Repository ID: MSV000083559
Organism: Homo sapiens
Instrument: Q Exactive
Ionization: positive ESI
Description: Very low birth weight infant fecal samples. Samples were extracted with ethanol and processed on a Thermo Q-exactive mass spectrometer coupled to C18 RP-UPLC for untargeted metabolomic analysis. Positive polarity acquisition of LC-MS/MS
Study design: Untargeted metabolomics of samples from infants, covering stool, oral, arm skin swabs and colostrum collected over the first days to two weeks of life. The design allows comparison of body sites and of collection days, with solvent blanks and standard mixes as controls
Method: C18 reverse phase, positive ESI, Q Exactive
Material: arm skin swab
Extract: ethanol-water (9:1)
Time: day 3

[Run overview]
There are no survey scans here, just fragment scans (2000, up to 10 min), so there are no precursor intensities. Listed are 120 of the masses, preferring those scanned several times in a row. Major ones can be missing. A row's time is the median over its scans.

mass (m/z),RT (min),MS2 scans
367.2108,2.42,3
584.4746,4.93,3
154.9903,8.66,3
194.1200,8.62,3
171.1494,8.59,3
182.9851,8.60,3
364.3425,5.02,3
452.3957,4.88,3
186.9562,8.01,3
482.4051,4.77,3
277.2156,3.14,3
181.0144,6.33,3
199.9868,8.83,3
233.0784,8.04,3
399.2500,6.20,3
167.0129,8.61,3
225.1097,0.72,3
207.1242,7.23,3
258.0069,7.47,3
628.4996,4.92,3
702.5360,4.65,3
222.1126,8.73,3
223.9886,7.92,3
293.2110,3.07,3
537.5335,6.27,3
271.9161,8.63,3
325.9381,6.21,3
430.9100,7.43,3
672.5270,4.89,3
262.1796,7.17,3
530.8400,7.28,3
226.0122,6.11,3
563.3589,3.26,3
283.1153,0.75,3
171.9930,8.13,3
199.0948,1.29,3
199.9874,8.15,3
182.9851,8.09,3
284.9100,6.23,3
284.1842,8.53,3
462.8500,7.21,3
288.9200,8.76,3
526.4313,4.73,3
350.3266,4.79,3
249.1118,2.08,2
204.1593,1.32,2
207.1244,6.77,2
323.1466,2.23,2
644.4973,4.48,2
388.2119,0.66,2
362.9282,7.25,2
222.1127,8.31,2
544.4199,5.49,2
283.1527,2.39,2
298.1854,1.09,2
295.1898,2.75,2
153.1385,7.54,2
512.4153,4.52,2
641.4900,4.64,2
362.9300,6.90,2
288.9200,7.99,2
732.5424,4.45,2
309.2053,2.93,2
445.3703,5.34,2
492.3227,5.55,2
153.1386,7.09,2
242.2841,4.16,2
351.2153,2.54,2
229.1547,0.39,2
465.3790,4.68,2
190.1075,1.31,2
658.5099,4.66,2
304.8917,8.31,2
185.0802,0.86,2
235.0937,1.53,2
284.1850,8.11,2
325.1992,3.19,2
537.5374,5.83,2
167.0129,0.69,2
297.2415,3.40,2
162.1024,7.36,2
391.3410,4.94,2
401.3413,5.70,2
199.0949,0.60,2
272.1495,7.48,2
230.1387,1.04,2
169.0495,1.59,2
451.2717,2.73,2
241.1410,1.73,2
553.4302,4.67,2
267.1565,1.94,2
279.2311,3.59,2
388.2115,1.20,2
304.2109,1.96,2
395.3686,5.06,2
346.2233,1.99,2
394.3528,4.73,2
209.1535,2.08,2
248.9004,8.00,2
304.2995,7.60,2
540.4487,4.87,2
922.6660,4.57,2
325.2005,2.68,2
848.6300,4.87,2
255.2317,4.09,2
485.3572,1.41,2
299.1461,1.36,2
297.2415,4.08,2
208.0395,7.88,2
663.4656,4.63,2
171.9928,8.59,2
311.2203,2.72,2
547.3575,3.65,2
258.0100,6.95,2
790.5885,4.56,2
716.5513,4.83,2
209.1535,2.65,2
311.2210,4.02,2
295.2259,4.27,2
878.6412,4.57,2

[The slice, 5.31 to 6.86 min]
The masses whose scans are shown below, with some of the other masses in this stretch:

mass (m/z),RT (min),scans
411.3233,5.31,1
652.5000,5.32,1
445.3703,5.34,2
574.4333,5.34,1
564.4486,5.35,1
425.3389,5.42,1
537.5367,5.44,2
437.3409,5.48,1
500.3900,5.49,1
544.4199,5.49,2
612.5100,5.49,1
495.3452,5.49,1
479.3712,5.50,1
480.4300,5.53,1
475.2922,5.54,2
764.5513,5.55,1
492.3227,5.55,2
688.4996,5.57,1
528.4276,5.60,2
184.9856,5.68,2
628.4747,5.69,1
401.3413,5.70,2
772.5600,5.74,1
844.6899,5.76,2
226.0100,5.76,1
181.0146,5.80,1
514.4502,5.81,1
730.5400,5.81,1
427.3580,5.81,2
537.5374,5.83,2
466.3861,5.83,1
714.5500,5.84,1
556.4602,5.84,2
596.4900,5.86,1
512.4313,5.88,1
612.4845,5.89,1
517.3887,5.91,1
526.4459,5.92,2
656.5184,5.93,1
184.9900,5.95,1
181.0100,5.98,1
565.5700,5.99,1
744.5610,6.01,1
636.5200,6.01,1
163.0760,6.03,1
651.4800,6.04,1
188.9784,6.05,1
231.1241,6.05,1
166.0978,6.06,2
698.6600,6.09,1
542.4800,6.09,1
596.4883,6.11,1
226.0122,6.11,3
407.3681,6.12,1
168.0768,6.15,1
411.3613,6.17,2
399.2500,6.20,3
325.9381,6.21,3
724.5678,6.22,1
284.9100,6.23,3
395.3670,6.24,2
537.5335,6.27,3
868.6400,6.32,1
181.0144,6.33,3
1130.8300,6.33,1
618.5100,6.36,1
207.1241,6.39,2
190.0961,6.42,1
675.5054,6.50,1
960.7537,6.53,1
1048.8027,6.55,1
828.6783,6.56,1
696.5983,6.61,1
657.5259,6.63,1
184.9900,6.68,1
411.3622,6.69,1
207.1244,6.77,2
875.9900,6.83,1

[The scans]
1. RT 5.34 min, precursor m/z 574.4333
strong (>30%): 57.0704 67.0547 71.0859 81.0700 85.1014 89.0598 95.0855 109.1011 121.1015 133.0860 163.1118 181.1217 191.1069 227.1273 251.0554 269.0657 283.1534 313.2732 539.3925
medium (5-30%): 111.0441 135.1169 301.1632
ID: Ion C31H60NO8+, likely [M+NH4]+ of C31H56O8; structure open. Confidence 0.93.
Fragment ions:
  57.0704 C4H9+
  67.0547 C5H7+
  71.0859 C5H11+
  81.0700 C6H9+
  85.1014 C6H13+
  95.0855 C7H11+
  109.1011 C8H13+
  111.0441 C6H7O2+
  121.1015 C9H13+
  135.1169 C10H15+
  163.1118 C11H15O+
  181.1217 C11H17O2+
  191.1069 C12H15O2+
  227.1273 C12H19O4+
  283.1534 C15H23O5+
  301.1632 C15H25O6+
  313.2732 C19H37O3+
  539.3925 C31H55O7+ (H2O + NH3 lost)

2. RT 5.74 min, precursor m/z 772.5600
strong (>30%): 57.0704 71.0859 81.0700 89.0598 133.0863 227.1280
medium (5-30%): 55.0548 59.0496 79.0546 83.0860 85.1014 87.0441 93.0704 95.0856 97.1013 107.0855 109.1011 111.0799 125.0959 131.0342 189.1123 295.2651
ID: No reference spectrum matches. Formula: undetermined. Small ions: 133.0863 C6H13O3+, 109.1011 C8H13+, 107.0855 C8H11+, 97.1013 C7H13+, 95.0856 C7H11+, 93.0704 C7H9+, 89.0598 C4H9O2+, 87.0441 C4H7O2+, 85.1014 C6H13+, 83.0860 C6H11+, 81.0700 C6H9+, 79.0546 C6H7+, 71.0859 C5H11+, 59.0496 C3H7O+, 57.0704 C4H9+, 55.0548 C4H7+. Often a marker: 133.0863 (polyethylene glycol unit), 89.0598 (polyethylene glycol unit); isomers are possible.

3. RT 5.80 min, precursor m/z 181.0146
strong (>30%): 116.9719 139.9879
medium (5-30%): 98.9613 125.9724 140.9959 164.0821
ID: Likely inorganic or metal-containing ion. Confidence 0.80.

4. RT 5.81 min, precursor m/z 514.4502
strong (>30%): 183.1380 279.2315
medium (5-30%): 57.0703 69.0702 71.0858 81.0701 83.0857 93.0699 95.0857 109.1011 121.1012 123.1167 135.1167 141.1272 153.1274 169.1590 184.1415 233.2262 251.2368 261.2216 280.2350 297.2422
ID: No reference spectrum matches. Formula: undetermined. Small ions: 135.1167 C10H15+, 123.1167 C9H15+, 121.1012 C9H13+, 109.1011 C8H13+, 95.0857 C7H11+, 93.0699 C7H9+, 83.0857 C6H11+, 81.0701 C6H9+, 71.0858 C5H11+, 69.0702 C5H9+, 57.0703 C4H9+.

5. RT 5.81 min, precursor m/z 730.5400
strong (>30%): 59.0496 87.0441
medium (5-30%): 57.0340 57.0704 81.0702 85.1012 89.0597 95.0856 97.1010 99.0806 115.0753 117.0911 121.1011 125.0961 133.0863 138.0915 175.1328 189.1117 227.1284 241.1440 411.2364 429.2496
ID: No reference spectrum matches. Formula candidates: C40H77NO8P+, score 0.36. Small ions: 133.0863 C6H13O3+, 121.1011 C9H13+, 97.1010 C7H13+, 95.0856 C7H11+, 89.0597 C4H9O2+, 87.0441 C4H7O2+, 85.1012 C6H13+, 81.0702 C6H9+, 59.0496 C3H7O+, 57.0704 C4H9+, 57.0340 C3H5O+. Often a marker: 89.0597 (polyethylene glycol unit); isomers are possible.

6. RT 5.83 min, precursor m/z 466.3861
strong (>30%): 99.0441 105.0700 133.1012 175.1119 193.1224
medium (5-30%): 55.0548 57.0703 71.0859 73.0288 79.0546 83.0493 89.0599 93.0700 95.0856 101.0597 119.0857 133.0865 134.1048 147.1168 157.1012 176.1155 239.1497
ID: Ion C28H52NO4+, likely [M+NH4]+ of C28H48O4; structure open. Confidence 0.95.
Fragment ions:
  55.0548 C4H7+
  57.0703 C4H9+
  71.0859 C5H11+
  73.0288 C3H5O2+
  79.0546 C6H7+
  83.0493 C5H7O+
  93.0700 C7H9+
  95.0856 C7H11+
  99.0441 C5H7O2+
  101.0597 C5H9O2+
  105.0700 C8H9+
  119.0857 C9H11+
  133.1012 C10H13+
  147.1168 C11H15+
  157.1012 C12H13+
  175.1119 C12H15O+
  193.1224 C12H17O2+

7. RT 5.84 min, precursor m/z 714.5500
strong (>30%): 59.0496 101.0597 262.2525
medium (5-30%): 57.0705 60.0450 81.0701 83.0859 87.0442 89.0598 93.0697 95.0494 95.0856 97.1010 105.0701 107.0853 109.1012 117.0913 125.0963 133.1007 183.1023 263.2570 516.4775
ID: Tentatively the lipid HexCer 34:2;O3 (C40H75NO9, [M+H]+). Confidence 0.61.
Fragment ions:
  57.0705 C4H9+
  59.0496 C3H7O+
  60.0450 C2H6NO+
  81.0701 C6H9+
  83.0859 C6H11+
  87.0442 C4H7O2+
  93.0697 C7H9+
  95.0494 C6H7O+
  95.0856 C7H11+
  97.1010 C7H13+
  101.0597 C5H9O2+
  105.0701 C8H9+
  107.0853 C8H11+
  109.1012 C8H13+
  117.0913 C6H13O2+
  125.0963 C8H13O+
  133.1007 C10H13+
  183.1023 C10H15O3+
  262.2525 C18H32N+
  516.4775 C34H62NO2+

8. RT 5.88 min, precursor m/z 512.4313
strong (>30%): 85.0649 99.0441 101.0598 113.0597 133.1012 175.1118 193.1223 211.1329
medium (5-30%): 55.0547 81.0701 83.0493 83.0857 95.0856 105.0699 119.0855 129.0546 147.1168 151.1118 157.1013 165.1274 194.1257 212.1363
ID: Ion C30H58NO5+, likely [M+NH4]+ of C30H54O5; structure open. Confidence 0.78.
Fragment ions:
  55.0547 C4H7+
  81.0701 C6H9+
  83.0493 C5H7O+
  83.0857 C6H11+
  85.0649 C5H9O+
  95.0856 C7H11+
  99.0441 C5H7O2+
  101.0598 C5H9O2+
  105.0699 C8H9+
  113.0597 C6H9O2+
  119.0855 C9H11+
  129.0546 C6H9O3+
  133.1012 C10H13+
  147.1168 C11H15+
  151.1118 C10H15O+
  157.1013 C12H13+
  165.1274 C11H17O+
  175.1118 C12H15O+
  193.1223 C12H17O2+
  211.1329 C12H19O3+

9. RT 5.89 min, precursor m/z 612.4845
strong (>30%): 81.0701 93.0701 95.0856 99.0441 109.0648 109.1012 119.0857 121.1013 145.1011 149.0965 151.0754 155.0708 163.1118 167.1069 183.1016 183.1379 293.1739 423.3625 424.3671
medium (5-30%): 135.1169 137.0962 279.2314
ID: Ion C35H66NO7+, likely [M+NH4]+ of C35H62O7; structure open. This scan alone may not settle the call. Confidence 0.79.
Fragment ions:
  81.0701 C6H9+
  93.0701 C7H9+
  95.0856 C7H11+
  99.0441 C5H7O2+
  109.0648 C7H9O+
  109.1012 C8H13+
  119.0857 C9H11+
  121.1013 C9H13+
  135.1169 C10H15+
  137.0962 C9H13O+
  145.1011 C11H13+
  149.0965 C10H13O+
  151.0754 C9H11O2+
  155.0708 C8H11O3+
  163.1118 C11H15O+
  167.1069 C10H15O2+
  183.1016 C10H15O3+
  183.1379 C11H19O2+
  279.2314 C18H31O2+
  293.1739 C17H25O4+

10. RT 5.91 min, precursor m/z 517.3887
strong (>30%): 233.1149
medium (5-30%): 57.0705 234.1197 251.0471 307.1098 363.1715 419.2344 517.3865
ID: Elutes with scan 8, and together they fit one molecule, C30H54O5, as [M+NH4]+ there and [M+Na]+ here. So this ion is probably C30H54NaO5+.
Fragment ions:
  57.0705 C4H9+
  233.1149 C12H18NaO3+
  517.3865 precursor

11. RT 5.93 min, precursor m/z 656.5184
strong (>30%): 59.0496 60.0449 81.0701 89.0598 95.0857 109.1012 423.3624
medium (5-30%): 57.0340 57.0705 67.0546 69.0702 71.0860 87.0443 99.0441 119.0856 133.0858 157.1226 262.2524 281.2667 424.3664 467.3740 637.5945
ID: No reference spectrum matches. Formula: undetermined. Small ions: 119.0856 C9H11+, 109.1012 C8H13+, 95.0857 C7H11+, 89.0598 C4H9O2+, 87.0443 C4H7O2+, 81.0701 C6H9+, 71.0860 C5H11+, 69.0702 C5H9+, 67.0546 C5H7+, 60.0449 C2H6NO+, 59.0496 C3H7O+, 57.0705 C4H9+, 57.0340 C3H5O+. Often a marker: 89.0598 (polyethylene glycol unit); isomers are possible.

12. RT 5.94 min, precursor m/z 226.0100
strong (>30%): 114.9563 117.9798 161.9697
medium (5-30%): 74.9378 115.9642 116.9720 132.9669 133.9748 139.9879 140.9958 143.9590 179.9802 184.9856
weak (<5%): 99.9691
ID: Likely inorganic or metal-containing ion. Confidence 0.80.

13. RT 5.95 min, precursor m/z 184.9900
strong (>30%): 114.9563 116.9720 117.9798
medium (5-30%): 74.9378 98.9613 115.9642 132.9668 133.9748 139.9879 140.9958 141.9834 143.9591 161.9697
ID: Likely inorganic or metal-containing ion. Confidence 0.80.

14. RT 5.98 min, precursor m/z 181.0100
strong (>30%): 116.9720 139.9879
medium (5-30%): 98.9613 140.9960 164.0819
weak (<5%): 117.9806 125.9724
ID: Likely inorganic or metal-containing ion. This scan alone may not settle the call. Confidence 0.76.

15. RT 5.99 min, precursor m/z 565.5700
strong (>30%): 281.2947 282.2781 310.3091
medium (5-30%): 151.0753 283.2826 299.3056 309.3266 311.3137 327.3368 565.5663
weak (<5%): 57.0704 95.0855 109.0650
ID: Likely N-[2-(hexadecanoylamino)ethyl]octadecanamide, CCCCCCCCCCCCCCCCCC(=O)NCCNC(=O)CCCCCCCCCCCCCCC or a close isomer (C36H72N2O2, [M+H]+). Confidence 0.72.
Fragment ions:
  57.0704 C4H9+
  95.0855 C7H11+
  109.0650 C7H9O+
  151.0753 C9H11O2+
  281.2947 C18H37N2+
  282.2781 C18H36NO+
  299.3056 C18H39N2O+
  309.3266 C20H41N2+
  310.3091 C20H40NO+
  327.3368 C20H43N2O+
  565.5663 precursor

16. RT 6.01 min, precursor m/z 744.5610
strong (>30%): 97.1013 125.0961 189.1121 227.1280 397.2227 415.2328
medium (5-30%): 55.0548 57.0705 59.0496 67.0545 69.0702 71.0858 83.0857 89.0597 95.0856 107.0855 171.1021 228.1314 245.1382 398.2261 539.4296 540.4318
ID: Tentative composition C41H78NO10+.
Fragment ions:
  55.0548 C4H7+
  57.0705 C4H9+
  59.0496 C3H7O+
  67.0545 C5H7+
  69.0702 C5H9+
  71.0858 C5H11+
  83.0857 C6H11+
  95.0856 C7H11+
  97.1013 C7H13+
  107.0855 C8H11+
  125.0961 C8H13O+
  171.1021 C9H15O3+
  189.1121 C9H17O4+
  227.1280 C12H19O4+
  245.1382 C12H21O5+
  397.2227 C21H33O7+
  415.2328 C21H35O8+
  539.4296 C32H59O6+

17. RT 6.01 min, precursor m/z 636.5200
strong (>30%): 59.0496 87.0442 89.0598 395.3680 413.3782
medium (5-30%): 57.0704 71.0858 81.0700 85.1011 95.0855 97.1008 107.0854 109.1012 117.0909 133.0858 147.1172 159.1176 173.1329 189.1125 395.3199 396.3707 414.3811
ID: Tentative composition C38H70NO6+. Confidence 0.81.
Fragment ions:
  57.0704 C4H9+
  59.0496 C3H7O+
  71.0858 C5H11+
  81.0700 C6H9+
  85.1011 C6H13+
  87.0442 C4H7O2+
  95.0855 C7H11+
  97.1008 C7H13+
  107.0854 C8H11+
  109.1012 C8H13+
  117.0909 C6H13O2+
  147.1172 C11H15+
  159.1176 C12H15+
  173.1329 C13H17+
  189.1125 C9H17O4+
  413.3782 C29H49O+

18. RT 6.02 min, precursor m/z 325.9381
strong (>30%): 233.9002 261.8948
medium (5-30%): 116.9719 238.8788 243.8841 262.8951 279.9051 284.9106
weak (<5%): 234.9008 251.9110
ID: Likely inorganic or metal-containing ion. Confidence 0.80.

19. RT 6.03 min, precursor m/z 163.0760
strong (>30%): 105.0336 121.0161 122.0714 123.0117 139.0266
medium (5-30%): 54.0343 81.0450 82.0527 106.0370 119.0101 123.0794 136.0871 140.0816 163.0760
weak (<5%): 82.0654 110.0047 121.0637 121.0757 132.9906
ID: Ion formula C10H11O2+; adduct and structure open.

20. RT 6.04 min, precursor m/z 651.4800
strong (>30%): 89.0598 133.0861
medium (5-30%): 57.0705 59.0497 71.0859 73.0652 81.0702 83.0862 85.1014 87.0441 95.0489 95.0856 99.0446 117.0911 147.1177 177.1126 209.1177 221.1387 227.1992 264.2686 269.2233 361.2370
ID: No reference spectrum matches. Formula candidates: C38H67O8+, score 0.40. Small ions: 147.1177 C11H15+, 99.0446 C5H7O2+, 95.0856 C7H11+, 89.0598 C4H9O2+, 87.0441 C4H7O2+, 85.1014 C6H13+, 83.0862 C6H11+, 81.0702 C6H9+, 73.0652 C4H9O+, 71.0859 C5H11+, 59.0497 C3H7O+, 57.0705 C4H9+. Often a marker: 89.0598 (polyethylene glycol unit); isomers are possible.

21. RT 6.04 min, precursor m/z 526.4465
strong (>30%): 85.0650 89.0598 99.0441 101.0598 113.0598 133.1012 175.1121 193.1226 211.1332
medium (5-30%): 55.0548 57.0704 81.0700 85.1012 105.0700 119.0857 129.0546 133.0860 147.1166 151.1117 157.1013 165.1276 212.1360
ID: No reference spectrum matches. Formula: undetermined. Small ions: 157.1013 C12H13+, 147.1166 C11H15+, 133.1012 C10H13+, 119.0857 C9H11+, 105.0700 C8H9+, 89.0598 C4H9O2+, 85.1012 C6H13+, 81.0700 C6H9+, 57.0704 C4H9+, 55.0548 C4H7+. Often a marker: 89.0598 (polyethylene glycol unit); isomers are possible.

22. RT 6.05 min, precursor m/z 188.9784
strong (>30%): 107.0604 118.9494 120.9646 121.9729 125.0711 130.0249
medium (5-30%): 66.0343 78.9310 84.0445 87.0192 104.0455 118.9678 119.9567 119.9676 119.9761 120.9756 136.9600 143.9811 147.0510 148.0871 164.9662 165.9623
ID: Likely inorganic or metal-containing ion. Confidence 0.80.

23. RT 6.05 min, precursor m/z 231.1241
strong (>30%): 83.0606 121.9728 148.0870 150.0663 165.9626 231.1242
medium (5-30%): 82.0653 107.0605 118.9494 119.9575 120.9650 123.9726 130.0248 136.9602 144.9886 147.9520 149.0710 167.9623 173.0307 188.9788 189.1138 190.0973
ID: Ion formula C12H15N4O+; adduct and structure open. This scan alone may not settle the call.

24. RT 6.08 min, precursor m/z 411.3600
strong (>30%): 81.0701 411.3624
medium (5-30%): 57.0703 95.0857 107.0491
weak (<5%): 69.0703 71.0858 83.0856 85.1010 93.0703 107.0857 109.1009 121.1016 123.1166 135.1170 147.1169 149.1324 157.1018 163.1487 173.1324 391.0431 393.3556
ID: Ion C29H47O+, likely [M+H]+ of C29H46O; structure open. Confidence 0.80. Likely class: Steroids and steroid derivatives.
Possible structures (probability):
  Stigmasta-3,5-dien-7-one, CCC(CCC(C)C1CCC2C3C(=O)C=C4C=CCCC4(C)C3CCC12C)C(C)C as [M+H]+: 32%
  CCC(CCC(C)C1CCC2C3C(=O)C=C4CC(O)CCC4(C)C3CCC12C)C(C)C as [M+H-H2O]+: 6%
  Stigmasta-4,6-dien-3-one, CCC(CCC(C)C1CCC2C3C=CC4=CC(=O)CCC4(C)C3CCC12C)C(C)C as [M+H]+: 4%
  not listed: 58%
Fragment ions:
  57.0703 C4H9+
  69.0703 C5H9+
  71.0858 C5H11+
  81.0701 C6H9+
  83.0856 C6H11+
  85.1010 C6H13+
  93.0703 C7H9+
  95.0857 C7H11+
  107.0491 C7H7O+
  107.0857 C8H11+
  109.1009 C8H13+
  121.1016 C9H13+
  123.1166 C9H15+
  135.1170 C10H15+
  147.1169 C11H15+
  149.1324 C11H17+
  157.1018 C12H13+
  163.1487 C12H19+
  173.1324 C13H17+
  411.3624 precursor

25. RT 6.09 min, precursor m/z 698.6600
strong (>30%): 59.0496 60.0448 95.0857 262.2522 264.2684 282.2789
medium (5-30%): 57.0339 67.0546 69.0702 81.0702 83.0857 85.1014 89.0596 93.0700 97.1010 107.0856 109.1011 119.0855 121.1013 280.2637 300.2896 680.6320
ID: Likely the lipid Cer 43:0;O4 (C43H87NO5, [M+H]+). This scan alone may not settle the call. Confidence 0.73.
Fragment ions:
  57.0339 C3H5O+
  59.0496 C3H7O+
  60.0448 C2H6NO+
  67.0546 C5H7+
  69.0702 C5H9+
  81.0702 C6H9+
  83.0857 C6H11+
  85.1014 C6H13+
  93.0700 C7H9+
  95.0857 C7H11+
  97.1010 C7H13+
  107.0856 C8H11+
  109.1011 C8H13+
  119.0855 C9H11+
  121.1013 C9H13+
  262.2522 C18H32N+
  264.2684 C18H34N+
  280.2637 C18H34NO+
  282.2789 C18H36NO+
  300.2896 C18H38NO2+

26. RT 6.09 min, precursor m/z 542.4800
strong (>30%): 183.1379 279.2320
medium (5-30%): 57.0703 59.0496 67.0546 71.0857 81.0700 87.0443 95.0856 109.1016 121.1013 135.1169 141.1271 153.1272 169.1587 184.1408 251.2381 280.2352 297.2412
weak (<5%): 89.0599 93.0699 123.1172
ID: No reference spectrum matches. Formula candidates: C32H64NO5+, score 0.52. The first would be C32H60O5 as [M+NH4]+. If C32H64NO5+: assigned ions: 297.2412 C18H33O3+, 279.2320 C18H31O2+, 251.2381 C17H31O+, 183.1379 C11H19O2+, 169.1587 C11H21O+, 153.1272 C10H17O+, 141.1271 C9H17O+, 135.1169 C10H15+, 123.1172 C9H15+, 121.1013 C9H13+, 109.1016 C8H13+, 95.0856 C7H11+, 93.0699 C7H9+, 87.0443 C4H7O2+, 81.0700 C6H9+, 71.0857 C5H11+, 67.0546 C5H7+, 59.0496 C3H7O+, 57.0703 C4H9+.

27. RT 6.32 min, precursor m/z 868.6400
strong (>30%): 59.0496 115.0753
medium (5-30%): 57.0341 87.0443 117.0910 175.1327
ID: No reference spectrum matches. Formula: undetermined. Small ions: 87.0443 C4H7O2+, 59.0496 C3H7O+, 57.0341 C3H5O+.

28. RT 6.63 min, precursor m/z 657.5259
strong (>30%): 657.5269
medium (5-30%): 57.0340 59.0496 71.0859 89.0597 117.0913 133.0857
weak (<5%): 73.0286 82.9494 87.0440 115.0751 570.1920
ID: Ion C36H74NaO8+, likely [M+Na]+ of C36H74O8; structure open. Another ion of the same compound would help confirm this. Confidence 0.90.
Fragment ions:
  57.0340 C3H5O+
  59.0496 C3H7O+
  71.0859 C5H11+
  73.0286 C3H5O2+
  87.0440 C4H7O2+
  115.0751 C6H11O2+
  117.0913 C6H13O2+
  657.5269 precursor

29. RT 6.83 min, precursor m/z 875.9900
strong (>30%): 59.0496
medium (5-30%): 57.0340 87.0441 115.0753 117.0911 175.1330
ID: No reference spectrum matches. Formula: undetermined. Small ions: 87.0441 C4H7O2+, 59.0496 C3H7O+, 57.0340 C3H5O+.

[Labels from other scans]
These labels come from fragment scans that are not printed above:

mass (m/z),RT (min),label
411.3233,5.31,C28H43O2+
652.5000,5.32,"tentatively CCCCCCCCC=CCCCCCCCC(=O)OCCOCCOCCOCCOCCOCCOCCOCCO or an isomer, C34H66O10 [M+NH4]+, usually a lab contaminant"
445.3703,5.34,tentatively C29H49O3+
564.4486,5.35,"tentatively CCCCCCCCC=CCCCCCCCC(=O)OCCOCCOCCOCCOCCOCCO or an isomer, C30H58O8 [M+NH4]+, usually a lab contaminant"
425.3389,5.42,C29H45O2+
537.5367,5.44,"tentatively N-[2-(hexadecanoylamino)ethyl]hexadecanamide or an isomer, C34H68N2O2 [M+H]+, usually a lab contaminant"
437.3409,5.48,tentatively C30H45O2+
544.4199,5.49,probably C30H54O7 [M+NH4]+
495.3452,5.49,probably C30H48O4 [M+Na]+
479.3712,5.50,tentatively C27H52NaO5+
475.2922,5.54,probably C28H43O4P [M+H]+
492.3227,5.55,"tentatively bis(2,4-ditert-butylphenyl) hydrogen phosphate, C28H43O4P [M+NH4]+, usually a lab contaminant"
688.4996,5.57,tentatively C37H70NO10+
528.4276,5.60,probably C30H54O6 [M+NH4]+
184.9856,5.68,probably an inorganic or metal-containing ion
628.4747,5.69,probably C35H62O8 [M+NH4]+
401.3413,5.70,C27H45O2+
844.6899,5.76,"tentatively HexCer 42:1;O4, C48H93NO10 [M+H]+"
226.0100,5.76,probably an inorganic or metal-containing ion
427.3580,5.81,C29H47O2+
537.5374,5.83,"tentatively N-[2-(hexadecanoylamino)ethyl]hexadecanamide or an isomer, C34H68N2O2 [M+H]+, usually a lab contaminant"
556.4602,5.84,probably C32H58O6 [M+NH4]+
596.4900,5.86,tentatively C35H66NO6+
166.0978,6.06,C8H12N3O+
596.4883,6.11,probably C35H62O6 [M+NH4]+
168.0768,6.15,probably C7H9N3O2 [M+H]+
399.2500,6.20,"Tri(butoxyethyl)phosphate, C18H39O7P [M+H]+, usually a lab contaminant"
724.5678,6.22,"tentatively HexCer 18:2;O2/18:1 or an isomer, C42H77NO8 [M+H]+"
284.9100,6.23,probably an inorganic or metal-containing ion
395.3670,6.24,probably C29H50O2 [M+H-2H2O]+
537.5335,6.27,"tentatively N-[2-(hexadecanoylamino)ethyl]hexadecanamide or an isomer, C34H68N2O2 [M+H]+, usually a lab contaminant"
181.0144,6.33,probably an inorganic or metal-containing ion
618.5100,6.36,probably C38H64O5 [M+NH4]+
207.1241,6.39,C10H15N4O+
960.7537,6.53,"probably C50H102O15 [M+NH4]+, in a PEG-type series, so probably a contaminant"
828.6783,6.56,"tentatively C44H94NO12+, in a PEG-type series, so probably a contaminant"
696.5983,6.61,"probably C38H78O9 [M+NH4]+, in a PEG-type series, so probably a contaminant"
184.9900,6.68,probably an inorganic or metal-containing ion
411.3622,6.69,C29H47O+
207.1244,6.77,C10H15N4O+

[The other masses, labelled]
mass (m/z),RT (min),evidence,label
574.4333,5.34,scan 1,probably C31H56O8 [M+NH4]+
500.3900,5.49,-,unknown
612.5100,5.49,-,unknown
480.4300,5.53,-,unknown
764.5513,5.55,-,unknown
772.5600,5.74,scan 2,unknown
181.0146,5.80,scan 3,probably an inorganic or metal-containing ion
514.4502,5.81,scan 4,unknown
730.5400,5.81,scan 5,unknown
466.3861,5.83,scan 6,probably C28H48O4 [M+NH4]+
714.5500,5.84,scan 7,"tentatively HexCer 34:2;O3, C40H75NO9 [M+H]+"
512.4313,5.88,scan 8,probably C30H54O5 [M+NH4]+
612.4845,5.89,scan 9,probably C35H62O7 [M+NH4]+
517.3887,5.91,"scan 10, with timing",probably [M+Na]+ of the molecule that gives 512.4313 (C30H54O5)
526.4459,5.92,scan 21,unknown
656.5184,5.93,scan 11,unknown
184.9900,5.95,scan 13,probably an inorganic or metal-containing ion
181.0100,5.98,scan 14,probably an inorganic or metal-containing ion
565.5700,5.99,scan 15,"likely N-[2-(hexadecanoylamino)ethyl]octadecanamide or an isomer, C36H72N2O2 [M+H]+, usually a lab contaminant"
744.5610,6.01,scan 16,tentatively C41H78NO10+
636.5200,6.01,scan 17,tentatively C38H70NO6+
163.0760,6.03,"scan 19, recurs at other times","probably C10H11O2+ (perhaps background, or a peak's tail)"
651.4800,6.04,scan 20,unknown
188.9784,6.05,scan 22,probably an inorganic or metal-containing ion
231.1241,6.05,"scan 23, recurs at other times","probably C12H15N4O+ (perhaps background, or a peak's tail)"
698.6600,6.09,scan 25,"likely Cer 43:0;O4, C43H87NO5 [M+H]+"
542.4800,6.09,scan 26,unknown
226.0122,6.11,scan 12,probably an inorganic or metal-containing ion
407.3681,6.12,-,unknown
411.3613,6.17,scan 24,probably C29H46O [M+H]+
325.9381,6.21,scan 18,probably an inorganic or metal-containing ion
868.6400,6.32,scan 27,unknown
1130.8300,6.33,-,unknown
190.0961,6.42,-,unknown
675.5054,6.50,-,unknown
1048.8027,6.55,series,"probably an ethoxylated polymer, one of a series 44.026 Da apart in neutral mass"
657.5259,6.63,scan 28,probably C36H74O8 [M+Na]+
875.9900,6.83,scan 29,unknown

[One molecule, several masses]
- At 5.88 min, 2 masses probably come from one molecule, C30H54O5: 512.4313 [M+NH4]+ and 517.3887 [M+Na]+.